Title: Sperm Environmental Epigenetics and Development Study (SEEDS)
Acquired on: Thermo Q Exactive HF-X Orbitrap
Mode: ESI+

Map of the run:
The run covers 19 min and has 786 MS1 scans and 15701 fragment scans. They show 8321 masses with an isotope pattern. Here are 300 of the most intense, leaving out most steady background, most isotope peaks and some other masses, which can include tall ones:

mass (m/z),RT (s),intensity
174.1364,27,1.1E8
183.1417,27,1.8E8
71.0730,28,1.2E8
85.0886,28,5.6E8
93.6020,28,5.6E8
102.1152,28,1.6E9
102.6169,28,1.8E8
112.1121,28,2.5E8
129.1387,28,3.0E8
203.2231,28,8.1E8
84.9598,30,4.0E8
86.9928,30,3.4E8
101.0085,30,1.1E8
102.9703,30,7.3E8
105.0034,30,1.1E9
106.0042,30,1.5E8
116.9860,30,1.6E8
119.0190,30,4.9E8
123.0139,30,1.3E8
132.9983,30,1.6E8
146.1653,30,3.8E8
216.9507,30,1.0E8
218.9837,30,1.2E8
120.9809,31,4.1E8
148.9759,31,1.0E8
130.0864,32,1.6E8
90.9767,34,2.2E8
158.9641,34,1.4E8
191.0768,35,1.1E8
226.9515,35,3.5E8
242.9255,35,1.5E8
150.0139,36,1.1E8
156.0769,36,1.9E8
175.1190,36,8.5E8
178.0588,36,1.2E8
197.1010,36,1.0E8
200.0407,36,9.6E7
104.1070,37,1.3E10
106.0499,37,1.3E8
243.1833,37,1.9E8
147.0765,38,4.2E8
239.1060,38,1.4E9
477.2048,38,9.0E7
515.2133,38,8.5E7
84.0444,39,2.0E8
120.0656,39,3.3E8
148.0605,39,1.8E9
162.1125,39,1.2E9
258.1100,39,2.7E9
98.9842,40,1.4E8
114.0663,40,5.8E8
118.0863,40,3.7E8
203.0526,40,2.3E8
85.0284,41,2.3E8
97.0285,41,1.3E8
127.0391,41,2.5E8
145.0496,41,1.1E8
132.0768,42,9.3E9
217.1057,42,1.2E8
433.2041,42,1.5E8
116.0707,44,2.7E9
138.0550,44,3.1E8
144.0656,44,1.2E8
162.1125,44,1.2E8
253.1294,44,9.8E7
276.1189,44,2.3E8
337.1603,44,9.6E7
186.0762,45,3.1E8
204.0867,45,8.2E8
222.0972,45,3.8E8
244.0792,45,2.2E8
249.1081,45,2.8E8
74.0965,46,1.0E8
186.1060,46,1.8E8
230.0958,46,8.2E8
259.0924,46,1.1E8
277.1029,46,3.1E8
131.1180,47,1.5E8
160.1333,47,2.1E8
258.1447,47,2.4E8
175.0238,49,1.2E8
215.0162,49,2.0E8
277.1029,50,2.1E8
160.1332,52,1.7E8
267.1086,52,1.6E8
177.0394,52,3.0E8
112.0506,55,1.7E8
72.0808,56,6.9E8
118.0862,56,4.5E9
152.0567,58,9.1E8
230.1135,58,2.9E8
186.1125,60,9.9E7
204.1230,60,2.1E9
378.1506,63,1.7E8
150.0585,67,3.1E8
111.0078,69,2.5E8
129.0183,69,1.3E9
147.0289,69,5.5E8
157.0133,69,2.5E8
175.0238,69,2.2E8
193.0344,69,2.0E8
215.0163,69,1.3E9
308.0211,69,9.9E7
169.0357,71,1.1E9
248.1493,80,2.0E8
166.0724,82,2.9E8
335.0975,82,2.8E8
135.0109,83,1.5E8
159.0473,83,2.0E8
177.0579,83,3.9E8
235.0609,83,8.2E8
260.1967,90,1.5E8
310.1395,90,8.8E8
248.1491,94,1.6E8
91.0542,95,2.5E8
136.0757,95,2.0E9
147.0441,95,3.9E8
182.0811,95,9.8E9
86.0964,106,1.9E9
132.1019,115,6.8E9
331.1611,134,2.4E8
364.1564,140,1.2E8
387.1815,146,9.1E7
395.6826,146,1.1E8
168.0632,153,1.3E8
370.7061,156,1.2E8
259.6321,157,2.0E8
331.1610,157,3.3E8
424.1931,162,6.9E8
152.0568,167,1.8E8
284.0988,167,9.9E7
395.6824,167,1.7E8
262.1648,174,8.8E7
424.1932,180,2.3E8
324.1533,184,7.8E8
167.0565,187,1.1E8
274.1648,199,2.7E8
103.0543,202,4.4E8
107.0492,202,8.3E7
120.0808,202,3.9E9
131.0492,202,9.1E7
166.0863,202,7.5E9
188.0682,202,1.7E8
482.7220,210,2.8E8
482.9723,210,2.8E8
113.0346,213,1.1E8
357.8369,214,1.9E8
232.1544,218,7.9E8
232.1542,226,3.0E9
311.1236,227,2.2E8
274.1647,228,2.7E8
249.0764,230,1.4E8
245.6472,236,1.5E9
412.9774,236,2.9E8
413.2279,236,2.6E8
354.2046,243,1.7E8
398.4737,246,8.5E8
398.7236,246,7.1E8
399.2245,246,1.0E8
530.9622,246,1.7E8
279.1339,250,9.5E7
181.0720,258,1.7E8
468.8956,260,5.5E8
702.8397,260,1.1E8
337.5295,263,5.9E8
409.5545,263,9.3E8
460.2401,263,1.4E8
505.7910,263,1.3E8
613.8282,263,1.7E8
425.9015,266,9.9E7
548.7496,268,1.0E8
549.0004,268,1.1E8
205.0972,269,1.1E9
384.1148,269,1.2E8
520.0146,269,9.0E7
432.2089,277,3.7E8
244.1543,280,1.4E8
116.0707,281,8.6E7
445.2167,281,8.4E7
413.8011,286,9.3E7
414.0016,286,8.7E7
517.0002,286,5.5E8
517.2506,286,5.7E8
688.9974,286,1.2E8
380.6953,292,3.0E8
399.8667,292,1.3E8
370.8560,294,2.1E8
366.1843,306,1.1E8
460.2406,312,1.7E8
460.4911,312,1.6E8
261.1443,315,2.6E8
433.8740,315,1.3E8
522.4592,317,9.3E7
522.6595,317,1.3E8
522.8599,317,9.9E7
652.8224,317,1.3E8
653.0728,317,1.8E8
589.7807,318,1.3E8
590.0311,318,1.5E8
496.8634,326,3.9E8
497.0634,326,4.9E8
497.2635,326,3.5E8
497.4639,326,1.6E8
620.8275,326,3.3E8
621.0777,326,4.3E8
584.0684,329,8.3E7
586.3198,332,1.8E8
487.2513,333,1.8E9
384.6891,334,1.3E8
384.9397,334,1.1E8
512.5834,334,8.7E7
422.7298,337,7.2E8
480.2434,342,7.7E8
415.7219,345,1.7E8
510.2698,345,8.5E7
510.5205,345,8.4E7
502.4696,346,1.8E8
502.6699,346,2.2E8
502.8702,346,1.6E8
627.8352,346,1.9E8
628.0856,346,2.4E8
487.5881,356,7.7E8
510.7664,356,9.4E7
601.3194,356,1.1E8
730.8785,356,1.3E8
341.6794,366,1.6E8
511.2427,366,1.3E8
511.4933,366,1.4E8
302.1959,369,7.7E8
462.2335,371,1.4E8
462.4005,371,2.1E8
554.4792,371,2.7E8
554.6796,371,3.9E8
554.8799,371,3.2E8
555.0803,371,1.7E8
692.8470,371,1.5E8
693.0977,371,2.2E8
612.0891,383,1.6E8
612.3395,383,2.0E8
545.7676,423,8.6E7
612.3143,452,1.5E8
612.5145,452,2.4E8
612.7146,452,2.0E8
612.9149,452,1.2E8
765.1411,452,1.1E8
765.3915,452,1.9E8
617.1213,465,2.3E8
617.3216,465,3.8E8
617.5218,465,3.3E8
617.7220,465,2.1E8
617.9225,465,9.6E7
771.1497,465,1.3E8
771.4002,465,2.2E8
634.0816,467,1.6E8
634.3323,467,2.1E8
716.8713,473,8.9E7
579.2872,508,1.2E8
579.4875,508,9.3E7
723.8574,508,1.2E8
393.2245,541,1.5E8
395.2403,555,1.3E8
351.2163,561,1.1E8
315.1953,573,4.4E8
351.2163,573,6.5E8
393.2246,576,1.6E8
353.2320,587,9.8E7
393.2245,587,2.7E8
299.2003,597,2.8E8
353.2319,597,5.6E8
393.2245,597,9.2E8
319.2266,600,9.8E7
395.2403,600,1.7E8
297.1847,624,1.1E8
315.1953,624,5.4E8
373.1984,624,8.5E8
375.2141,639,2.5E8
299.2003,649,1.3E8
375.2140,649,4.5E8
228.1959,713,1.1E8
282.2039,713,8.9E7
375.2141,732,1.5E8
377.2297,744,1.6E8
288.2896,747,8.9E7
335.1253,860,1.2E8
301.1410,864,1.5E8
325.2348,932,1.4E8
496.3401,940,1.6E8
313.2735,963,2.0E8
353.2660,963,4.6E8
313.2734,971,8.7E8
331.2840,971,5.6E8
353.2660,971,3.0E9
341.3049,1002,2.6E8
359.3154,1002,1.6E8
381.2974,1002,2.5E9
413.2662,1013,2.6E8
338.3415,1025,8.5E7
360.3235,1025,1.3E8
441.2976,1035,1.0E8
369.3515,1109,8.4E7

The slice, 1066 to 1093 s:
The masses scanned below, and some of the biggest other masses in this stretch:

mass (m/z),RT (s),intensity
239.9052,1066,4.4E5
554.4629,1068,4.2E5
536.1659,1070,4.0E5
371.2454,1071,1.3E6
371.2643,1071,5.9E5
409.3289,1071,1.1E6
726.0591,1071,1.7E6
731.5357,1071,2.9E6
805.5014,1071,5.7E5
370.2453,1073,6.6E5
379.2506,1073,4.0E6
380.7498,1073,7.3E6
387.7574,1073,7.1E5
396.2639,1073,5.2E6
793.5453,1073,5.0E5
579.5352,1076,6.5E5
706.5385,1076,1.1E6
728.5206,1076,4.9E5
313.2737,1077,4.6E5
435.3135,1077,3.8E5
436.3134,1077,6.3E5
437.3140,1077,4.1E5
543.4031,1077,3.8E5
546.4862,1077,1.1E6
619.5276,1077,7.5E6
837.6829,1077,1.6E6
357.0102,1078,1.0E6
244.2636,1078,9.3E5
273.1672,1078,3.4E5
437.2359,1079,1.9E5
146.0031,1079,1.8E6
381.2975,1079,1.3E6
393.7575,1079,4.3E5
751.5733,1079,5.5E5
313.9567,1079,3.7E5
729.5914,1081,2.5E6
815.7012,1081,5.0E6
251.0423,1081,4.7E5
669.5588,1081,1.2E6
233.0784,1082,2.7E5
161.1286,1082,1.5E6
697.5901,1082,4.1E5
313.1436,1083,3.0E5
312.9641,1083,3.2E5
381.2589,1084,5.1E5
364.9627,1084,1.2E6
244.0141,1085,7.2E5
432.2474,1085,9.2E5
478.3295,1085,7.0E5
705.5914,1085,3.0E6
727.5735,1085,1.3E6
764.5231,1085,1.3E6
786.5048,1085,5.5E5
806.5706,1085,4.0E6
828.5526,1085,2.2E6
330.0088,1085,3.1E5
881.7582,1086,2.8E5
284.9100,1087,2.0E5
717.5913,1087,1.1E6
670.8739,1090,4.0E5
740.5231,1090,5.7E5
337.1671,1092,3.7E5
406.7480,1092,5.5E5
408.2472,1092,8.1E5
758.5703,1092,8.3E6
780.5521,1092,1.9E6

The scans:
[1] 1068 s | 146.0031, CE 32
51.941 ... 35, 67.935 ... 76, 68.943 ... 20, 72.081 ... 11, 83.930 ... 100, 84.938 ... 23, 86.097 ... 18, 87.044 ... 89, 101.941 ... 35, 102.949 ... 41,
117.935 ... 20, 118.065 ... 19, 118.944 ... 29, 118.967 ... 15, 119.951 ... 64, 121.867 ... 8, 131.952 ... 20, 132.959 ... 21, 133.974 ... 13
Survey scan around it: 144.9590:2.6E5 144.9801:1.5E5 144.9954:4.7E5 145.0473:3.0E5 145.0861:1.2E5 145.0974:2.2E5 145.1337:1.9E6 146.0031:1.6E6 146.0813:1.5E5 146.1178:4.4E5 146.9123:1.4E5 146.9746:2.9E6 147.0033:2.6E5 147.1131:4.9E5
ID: Likely inorganic or metal-containing ion.

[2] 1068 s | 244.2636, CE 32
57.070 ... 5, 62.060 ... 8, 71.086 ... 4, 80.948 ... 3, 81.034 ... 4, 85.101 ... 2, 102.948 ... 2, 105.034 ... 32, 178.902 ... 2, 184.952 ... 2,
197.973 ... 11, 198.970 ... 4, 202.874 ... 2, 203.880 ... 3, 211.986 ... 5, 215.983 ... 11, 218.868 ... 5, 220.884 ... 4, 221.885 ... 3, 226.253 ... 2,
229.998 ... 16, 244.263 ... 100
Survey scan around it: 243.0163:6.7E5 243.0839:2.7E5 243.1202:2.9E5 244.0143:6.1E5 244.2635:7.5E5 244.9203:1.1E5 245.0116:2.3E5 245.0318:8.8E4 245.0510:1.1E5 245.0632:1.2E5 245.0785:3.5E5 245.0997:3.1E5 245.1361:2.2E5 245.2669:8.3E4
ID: Ion C15H34NO+, likely [M+H]+ of C15H33NO; structure open. The spectrum may be mixed.

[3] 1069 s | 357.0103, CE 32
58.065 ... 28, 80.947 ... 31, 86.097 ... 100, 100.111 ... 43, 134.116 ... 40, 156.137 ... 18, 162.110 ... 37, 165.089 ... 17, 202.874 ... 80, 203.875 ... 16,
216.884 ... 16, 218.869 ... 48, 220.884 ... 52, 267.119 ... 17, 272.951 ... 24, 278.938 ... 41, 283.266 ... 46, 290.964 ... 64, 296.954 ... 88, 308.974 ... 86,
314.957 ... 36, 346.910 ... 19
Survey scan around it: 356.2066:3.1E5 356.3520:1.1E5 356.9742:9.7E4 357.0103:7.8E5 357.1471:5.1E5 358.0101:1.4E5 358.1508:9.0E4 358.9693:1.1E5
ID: Likely inorganic or metal-containing ion.

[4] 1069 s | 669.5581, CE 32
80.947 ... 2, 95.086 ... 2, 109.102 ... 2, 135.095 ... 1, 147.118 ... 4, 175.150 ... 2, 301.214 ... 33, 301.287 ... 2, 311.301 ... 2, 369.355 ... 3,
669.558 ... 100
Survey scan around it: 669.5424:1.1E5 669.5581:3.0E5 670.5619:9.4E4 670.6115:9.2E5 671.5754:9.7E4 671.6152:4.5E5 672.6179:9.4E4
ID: A weak lead: CE 18:3, C45H74O2, [M+Na]+.
Annotated peaks:
m/z 95.086 C7H11+
m/z 109.102 C8H13+
m/z 301.214 C18H30NaO2+
m/z 669.558 precursor

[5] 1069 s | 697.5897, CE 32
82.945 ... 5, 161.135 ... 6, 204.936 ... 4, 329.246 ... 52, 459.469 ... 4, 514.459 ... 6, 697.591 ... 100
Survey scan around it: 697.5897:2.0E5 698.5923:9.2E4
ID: Ion C47H78NaO2+, likely [M+Na]+ of C47H78O2; structure open. This scan alone may not settle the call.
Annotated peaks:
m/z 329.246 C20H34NaO2+
m/z 697.591 precursor

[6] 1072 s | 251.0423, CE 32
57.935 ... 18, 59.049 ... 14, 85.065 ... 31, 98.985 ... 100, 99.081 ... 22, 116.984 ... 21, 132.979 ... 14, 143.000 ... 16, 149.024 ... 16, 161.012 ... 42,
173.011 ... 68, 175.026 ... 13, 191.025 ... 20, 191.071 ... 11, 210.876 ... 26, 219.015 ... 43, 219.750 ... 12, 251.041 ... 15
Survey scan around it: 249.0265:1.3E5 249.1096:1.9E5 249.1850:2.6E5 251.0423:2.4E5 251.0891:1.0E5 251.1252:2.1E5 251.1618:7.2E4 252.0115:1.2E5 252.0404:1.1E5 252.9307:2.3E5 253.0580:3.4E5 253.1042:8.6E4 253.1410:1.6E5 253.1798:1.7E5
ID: Losses from the precursor: CH4O to 219.015. Fragments with one fitting formula: 85.065 C5H9O+, 59.049 C3H7O+. Formula: undetermined. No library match. The spectrum may be mixed.

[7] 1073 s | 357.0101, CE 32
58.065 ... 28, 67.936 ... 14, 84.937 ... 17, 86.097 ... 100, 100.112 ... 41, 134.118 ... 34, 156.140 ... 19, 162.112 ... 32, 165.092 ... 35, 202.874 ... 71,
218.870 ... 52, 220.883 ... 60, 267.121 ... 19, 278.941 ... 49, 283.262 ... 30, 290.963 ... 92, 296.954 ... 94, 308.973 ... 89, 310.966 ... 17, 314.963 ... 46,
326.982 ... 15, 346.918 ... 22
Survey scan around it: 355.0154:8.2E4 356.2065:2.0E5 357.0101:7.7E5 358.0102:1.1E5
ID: Likely inorganic or metal-containing ion.

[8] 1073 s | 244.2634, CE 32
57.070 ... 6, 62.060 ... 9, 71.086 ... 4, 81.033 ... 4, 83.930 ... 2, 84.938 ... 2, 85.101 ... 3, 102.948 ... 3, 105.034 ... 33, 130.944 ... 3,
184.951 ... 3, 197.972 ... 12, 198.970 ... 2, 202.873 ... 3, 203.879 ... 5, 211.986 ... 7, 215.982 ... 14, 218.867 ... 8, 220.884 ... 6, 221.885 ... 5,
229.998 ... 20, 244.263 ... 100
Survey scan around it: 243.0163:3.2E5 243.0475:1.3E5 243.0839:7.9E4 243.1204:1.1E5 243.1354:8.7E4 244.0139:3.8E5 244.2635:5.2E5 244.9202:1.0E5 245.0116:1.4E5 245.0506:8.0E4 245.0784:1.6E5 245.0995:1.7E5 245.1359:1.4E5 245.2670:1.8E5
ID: Ion C15H34NO+, likely [M+H]+ of C15H33NO; structure open. The spectrum may be mixed.

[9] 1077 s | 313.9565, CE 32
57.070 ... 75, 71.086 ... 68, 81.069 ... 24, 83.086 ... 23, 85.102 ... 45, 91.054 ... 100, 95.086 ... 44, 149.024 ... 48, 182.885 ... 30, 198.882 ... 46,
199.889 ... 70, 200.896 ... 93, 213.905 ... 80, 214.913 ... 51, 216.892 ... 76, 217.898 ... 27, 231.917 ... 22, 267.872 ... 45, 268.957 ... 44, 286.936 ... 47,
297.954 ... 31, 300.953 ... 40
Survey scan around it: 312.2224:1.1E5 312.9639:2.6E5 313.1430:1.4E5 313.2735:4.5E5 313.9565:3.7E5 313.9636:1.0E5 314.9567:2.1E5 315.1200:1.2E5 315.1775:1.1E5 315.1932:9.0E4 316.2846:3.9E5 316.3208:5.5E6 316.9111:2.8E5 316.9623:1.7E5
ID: Likely inorganic or metal-containing ion. The spectrum may be mixed.

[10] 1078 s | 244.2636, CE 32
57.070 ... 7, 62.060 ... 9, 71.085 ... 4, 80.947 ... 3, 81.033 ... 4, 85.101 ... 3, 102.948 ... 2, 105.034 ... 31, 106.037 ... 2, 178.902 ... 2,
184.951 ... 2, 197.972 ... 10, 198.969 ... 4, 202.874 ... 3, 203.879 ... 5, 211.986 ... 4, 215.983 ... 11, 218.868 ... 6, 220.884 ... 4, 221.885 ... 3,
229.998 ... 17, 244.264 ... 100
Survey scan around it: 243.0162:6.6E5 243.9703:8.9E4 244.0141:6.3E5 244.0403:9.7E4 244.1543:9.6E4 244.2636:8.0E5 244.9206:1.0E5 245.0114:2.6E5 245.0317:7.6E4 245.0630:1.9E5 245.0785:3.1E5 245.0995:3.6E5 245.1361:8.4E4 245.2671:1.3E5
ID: Ion C15H34NO+, likely [M+H]+ of C15H33NO; structure open. The spectrum may be mixed.

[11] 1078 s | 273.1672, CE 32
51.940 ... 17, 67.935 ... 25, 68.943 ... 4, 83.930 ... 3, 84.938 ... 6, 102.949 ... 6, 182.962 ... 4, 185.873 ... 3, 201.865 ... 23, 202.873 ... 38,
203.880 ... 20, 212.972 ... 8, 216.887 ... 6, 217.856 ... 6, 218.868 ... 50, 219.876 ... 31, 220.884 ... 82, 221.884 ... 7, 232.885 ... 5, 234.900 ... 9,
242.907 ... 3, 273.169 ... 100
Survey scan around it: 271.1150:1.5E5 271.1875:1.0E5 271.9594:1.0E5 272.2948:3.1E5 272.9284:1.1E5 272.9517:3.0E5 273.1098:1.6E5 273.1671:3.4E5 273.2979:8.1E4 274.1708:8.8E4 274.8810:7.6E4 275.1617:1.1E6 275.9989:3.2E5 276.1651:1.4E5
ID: Likely inorganic or metal-containing ion. The spectrum may be mixed.

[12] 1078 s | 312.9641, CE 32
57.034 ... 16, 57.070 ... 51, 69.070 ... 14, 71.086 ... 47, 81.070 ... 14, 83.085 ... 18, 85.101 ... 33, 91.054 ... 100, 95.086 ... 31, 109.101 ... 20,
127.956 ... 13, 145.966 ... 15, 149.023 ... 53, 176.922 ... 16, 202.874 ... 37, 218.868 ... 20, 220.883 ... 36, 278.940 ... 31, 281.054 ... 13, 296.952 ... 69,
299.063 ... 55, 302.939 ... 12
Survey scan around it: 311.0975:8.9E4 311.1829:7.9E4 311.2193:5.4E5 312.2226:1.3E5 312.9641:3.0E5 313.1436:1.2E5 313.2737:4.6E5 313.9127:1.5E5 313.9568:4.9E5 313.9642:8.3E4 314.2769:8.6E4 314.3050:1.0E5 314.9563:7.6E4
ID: Fragments with one fitting formula: 109.101 C8H13+, 95.086 C7H11+, 91.054 C7H7+, 85.101 C6H13+, 83.085 C6H11+, 81.070 C6H9+, 71.086 C5H11+, 69.070 C5H9+, 57.070 C4H9+, 57.034 C3H5O+. Possible markers: 91.054 (benzyl or tropylium). Formula: undetermined. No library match. The spectrum may be mixed.

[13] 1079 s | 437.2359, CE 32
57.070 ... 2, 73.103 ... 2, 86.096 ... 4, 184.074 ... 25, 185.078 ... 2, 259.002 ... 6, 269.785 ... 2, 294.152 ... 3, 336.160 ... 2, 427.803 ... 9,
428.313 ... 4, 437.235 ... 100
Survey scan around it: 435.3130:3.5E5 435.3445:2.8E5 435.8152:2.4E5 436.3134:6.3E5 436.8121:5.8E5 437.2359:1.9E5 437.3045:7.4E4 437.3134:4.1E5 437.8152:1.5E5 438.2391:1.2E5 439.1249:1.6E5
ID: Fragments with one fitting formula: 86.096 C5H12N+, 57.070 C4H9+. Formula: undetermined. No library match. The spectrum may be mixed.

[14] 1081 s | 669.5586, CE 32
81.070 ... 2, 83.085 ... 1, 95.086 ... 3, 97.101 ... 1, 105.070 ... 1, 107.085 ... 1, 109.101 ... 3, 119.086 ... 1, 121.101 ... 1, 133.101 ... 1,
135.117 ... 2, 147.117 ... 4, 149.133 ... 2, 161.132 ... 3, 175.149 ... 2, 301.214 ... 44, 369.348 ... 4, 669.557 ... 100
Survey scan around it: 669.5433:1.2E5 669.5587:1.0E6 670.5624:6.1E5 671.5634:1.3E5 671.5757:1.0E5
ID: A weak lead: CE 18:3, C45H74O2, [M+Na]+.
Annotated peaks:
m/z 81.070 C6H9+
m/z 95.086 C7H11+
m/z 109.101 C8H13+
m/z 135.117 C10H15+
m/z 147.117 C11H15+
m/z 149.133 C11H17+
m/z 161.132 C12H17+
m/z 301.214 C18H30NaO2+
m/z 669.557 precursor

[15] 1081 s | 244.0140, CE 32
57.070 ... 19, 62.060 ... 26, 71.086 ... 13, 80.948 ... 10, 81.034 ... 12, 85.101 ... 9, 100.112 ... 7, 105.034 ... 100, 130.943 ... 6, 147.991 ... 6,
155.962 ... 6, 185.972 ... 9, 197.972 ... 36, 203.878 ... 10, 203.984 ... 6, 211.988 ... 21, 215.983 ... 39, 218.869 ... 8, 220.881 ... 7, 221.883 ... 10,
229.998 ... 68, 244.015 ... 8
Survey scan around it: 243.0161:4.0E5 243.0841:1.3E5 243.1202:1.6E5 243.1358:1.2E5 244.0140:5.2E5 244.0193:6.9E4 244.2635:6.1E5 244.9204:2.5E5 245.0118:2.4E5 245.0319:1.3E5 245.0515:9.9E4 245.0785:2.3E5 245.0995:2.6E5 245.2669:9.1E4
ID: Losses from the precursor: C2H4 to 215.983, C2H6O to 197.972. Fragments with one fitting formula: 81.034 C5H5O+, 62.060 C2H8NO+. Formula: undetermined. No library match. The spectrum may be mixed.

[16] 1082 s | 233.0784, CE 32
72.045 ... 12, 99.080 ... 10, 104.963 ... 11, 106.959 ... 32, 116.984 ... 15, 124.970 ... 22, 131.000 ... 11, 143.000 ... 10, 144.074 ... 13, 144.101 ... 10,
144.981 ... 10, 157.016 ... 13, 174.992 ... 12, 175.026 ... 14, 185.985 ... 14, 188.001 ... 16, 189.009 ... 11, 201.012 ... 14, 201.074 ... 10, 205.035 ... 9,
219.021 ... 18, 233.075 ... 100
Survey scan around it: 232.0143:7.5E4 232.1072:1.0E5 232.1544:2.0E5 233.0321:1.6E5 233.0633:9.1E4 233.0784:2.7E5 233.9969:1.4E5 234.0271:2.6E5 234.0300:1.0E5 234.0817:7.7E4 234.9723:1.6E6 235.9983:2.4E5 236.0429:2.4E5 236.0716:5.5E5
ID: Fragments with one fitting formula: 99.080 C6H11O+, 72.045 C3H6NO+. Formula: undetermined. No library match.

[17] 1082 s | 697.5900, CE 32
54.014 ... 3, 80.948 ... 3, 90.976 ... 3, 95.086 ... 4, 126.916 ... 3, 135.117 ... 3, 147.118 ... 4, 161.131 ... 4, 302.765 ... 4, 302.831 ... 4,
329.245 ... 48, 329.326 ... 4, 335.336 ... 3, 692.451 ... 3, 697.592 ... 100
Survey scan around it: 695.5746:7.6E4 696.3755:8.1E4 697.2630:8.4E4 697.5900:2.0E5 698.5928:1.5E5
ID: Ion C47H78NaO2+, likely [M+Na]+ of C47H78O2; structure open. This scan alone may not settle the call.
Annotated peaks:
m/z 95.086 C7H11+
m/z 135.117 C10H15+
m/z 329.245 C20H34NaO2+
m/z 697.592 precursor

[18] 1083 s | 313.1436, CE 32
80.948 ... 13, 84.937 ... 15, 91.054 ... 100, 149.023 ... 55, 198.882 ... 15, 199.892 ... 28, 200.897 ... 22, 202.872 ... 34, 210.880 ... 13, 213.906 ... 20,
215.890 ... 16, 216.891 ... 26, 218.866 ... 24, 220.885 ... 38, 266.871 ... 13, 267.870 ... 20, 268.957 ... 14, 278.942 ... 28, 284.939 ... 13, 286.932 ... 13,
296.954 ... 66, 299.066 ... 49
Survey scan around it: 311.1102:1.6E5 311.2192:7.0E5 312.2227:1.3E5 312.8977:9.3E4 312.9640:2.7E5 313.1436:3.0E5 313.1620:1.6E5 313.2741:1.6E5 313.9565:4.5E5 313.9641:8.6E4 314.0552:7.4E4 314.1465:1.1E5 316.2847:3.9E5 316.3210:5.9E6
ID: Tentatively Benzyl butyl phthalate, CCCCOC(=O)c1ccccc1C(=O)OCc1ccccc1 or a related isomer (C19H20O4, [M+H]+). Much of the strong signal is not assigned to this ion. The spectrum may be mixed.

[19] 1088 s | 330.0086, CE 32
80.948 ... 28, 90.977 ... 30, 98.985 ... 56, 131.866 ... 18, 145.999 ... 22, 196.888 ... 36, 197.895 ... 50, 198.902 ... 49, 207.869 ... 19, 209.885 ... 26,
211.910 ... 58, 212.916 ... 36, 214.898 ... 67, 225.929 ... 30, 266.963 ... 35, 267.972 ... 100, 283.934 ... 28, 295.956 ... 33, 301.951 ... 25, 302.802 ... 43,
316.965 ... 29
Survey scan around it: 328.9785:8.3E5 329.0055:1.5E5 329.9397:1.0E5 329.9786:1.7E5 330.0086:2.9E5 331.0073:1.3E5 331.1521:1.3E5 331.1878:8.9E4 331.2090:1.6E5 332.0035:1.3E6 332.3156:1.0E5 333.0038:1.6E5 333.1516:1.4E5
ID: Likely inorganic or metal-containing ion.

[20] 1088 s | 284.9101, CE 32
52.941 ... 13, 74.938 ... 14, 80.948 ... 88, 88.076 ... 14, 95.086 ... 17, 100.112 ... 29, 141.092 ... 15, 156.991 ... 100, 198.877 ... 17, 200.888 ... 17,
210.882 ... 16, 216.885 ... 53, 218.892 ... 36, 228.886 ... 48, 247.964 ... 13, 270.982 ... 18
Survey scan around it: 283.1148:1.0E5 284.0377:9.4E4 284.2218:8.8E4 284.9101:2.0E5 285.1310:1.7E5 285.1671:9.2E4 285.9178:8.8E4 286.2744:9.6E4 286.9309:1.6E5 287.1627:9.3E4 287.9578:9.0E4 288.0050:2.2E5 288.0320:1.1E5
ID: Likely inorganic or metal-containing ion. The spectrum may be mixed.

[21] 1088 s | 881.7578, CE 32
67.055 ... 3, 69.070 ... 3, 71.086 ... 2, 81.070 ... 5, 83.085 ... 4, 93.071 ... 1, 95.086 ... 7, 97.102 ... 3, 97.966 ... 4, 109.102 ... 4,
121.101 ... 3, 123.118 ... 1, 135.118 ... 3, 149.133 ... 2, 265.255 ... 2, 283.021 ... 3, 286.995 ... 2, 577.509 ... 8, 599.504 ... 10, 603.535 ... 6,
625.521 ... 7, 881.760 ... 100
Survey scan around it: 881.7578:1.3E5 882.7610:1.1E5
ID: Ion C55H102NaO6+, likely [M+Na]+ of C55H102O6; structure open. This scan alone may not settle the call.
Annotated peaks:
m/z 67.055 C5H7+
m/z 69.070 C5H9+
m/z 71.086 C5H11+
m/z 81.070 C6H9+
m/z 83.085 C6H11+
m/z 93.071 C7H9+
m/z 95.086 C7H11+
m/z 97.102 C7H13+
m/z 109.102 C8H13+
m/z 121.101 C9H13+
m/z 123.118 C9H15+
m/z 135.118 C10H15+
m/z 149.133 C11H17+
m/z 603.535 C39H71O4+
m/z 881.760 precursor

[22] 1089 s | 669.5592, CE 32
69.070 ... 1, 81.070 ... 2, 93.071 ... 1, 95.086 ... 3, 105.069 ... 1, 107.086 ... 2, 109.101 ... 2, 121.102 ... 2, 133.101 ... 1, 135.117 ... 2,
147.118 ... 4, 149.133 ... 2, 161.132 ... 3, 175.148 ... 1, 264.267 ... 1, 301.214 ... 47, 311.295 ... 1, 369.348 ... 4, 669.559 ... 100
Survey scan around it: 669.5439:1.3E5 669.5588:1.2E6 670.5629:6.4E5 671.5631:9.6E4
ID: A weak lead: CE 18:3, C45H74O2, [M+Na]+.
Annotated peaks:
m/z 95.086 C7H11+
m/z 109.101 C8H13+
m/z 135.117 C10H15+
m/z 147.118 C11H15+
m/z 149.133 C11H17+
m/z 301.214 C18H30NaO2+
m/z 669.559 precursor

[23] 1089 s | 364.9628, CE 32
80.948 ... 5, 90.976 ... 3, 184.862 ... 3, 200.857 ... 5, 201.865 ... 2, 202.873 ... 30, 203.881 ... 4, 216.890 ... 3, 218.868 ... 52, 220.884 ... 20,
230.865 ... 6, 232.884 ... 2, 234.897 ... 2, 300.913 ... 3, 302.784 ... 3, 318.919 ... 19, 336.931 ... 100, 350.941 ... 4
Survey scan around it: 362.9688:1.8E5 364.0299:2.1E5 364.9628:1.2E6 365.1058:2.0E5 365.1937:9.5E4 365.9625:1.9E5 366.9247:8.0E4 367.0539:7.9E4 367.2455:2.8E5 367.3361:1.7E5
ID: Likely inorganic or metal-containing ion.

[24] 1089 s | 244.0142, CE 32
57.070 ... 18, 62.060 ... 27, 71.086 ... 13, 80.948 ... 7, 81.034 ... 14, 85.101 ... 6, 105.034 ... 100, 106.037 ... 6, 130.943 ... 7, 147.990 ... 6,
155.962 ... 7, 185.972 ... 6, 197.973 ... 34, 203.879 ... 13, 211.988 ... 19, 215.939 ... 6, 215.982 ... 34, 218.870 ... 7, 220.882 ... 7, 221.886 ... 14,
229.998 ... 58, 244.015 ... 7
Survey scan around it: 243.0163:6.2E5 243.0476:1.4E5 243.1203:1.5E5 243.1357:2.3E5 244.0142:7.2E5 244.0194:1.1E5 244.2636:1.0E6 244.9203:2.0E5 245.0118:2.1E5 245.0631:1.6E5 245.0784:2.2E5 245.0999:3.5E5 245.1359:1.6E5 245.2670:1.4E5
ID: Losses from the precursor: C2H4 to 215.982, C2H6O to 197.973. Fragments with one fitting formula: 62.060 C2H8NO+. Formula: undetermined. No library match. The spectrum may be mixed.

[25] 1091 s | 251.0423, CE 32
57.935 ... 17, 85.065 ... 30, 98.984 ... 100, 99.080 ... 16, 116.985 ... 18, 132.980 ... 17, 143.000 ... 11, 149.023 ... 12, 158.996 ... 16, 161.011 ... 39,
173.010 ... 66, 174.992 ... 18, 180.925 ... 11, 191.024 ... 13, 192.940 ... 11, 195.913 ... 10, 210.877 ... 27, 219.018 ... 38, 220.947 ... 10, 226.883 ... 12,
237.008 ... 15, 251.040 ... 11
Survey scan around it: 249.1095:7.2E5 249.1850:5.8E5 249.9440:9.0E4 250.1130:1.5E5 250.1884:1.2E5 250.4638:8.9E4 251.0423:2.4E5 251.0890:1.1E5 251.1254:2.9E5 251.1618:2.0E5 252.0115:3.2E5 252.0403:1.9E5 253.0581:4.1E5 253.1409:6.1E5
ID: Fragments with one fitting formula: 99.080 C6H11O+, 85.065 C5H9O+. Formula: undetermined. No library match. The spectrum may be mixed.

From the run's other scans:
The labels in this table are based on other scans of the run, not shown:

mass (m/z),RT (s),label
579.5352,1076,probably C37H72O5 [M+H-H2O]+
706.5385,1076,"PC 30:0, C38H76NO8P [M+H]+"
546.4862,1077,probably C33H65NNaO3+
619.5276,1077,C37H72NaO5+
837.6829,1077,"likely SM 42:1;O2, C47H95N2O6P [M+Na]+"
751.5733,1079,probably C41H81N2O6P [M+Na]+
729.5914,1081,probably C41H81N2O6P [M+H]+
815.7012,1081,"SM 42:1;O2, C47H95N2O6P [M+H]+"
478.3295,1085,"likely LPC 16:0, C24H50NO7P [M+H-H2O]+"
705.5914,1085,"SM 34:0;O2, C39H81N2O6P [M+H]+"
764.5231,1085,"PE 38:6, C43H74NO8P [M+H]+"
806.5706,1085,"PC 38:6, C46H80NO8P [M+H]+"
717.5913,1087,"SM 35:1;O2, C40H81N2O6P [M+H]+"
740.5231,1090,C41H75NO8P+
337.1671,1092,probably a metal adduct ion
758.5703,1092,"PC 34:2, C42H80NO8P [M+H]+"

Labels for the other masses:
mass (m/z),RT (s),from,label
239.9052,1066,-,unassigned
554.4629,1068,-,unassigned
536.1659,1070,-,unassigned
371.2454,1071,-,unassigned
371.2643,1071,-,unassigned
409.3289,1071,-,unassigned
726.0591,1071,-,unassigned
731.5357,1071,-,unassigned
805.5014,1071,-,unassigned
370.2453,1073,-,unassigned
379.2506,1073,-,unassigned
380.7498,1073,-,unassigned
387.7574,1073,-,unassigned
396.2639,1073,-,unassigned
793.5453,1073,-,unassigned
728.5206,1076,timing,probably [M+Na]+ of the molecule that gives 706.5385 (PC 30:0)
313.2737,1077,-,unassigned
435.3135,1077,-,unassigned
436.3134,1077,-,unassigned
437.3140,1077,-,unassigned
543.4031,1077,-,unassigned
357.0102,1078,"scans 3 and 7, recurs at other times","probably an inorganic or metal-containing ion (perhaps background, or a peak's tail)"
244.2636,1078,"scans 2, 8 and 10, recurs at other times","probably C15H33NO [M+H]+ (the spectrum may be mixed) (perhaps background, or a peak's tail)"
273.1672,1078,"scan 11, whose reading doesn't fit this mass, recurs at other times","unassigned (perhaps background, or a peak's tail)"
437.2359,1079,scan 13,unassigned
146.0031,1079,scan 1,probably an inorganic or metal-containing ion
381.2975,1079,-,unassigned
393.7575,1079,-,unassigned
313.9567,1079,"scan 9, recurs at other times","probably an inorganic or metal-containing ion (perhaps background, or a peak's tail)"
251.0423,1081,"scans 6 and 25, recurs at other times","unassigned (perhaps background, or a peak's tail)"
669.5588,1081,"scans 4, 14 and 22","tentatively CE 18:3, C45H74O2 [M+Na]+"
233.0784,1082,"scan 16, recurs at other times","unassigned (perhaps background, or a peak's tail)"
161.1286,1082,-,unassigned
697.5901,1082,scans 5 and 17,probably C47H78O2 [M+Na]+
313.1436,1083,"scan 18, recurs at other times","tentatively Benzyl butyl phthalate or an isomer, C19H20O4 [M+H]+ (the spectrum may be mixed), usually a lab contaminant (perhaps background, or a peak's tail)"
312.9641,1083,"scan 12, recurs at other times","unassigned (perhaps background, or a peak's tail)"
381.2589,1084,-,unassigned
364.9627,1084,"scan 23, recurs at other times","probably an inorganic or metal-containing ion (perhaps background, or a peak's tail)"
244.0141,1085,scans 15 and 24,unassigned
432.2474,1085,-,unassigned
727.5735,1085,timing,probably [M+Na]+ of the molecule that gives 705.5914 (SM 34:0;O2)
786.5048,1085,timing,probably [M+Na]+ of the molecule that gives 764.5231 (PE 38:6)
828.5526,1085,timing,probably [M+Na]+ of the molecule that gives 806.5706 (PC 38:6)
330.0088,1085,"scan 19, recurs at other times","probably an inorganic or metal-containing ion (perhaps background, or a peak's tail)"
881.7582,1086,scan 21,probably C55H102O6 [M+Na]+
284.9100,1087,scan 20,probably an inorganic or metal-containing ion
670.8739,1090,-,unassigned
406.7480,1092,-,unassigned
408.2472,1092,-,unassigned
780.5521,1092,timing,probably [M+Na]+ of the molecule that gives 758.5703 (PC 34:2)

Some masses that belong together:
- At 1076 s, 2 masses probably come from one molecule, PC 30:0 (C38H76NO8P): 706.5385 [M+H]+ and 728.5206 [M+Na]+.
- At 1085 s, 2 masses probably come from one molecule, PC 38:6 (C46H80NO8P): 806.5706 [M+H]+ and 828.5526 [M+Na]+.
- At 1085 s, 2 masses probably come from one molecule, SM 34:0;O2 (C39H81N2O6P): 705.5914 [M+H]+ and 727.5735 [M+Na]+.
- At 1085 s, 2 masses probably come from one molecule, PE 38:6 (C43H74NO8P): 764.5231 [M+H]+ and 786.5048 [M+Na]+.
- At 1092 s, 2 masses probably come from one molecule, PC 34:2 (C42H80NO8P): 758.5703 [M+H]+ and 780.5521 [M+Na]+.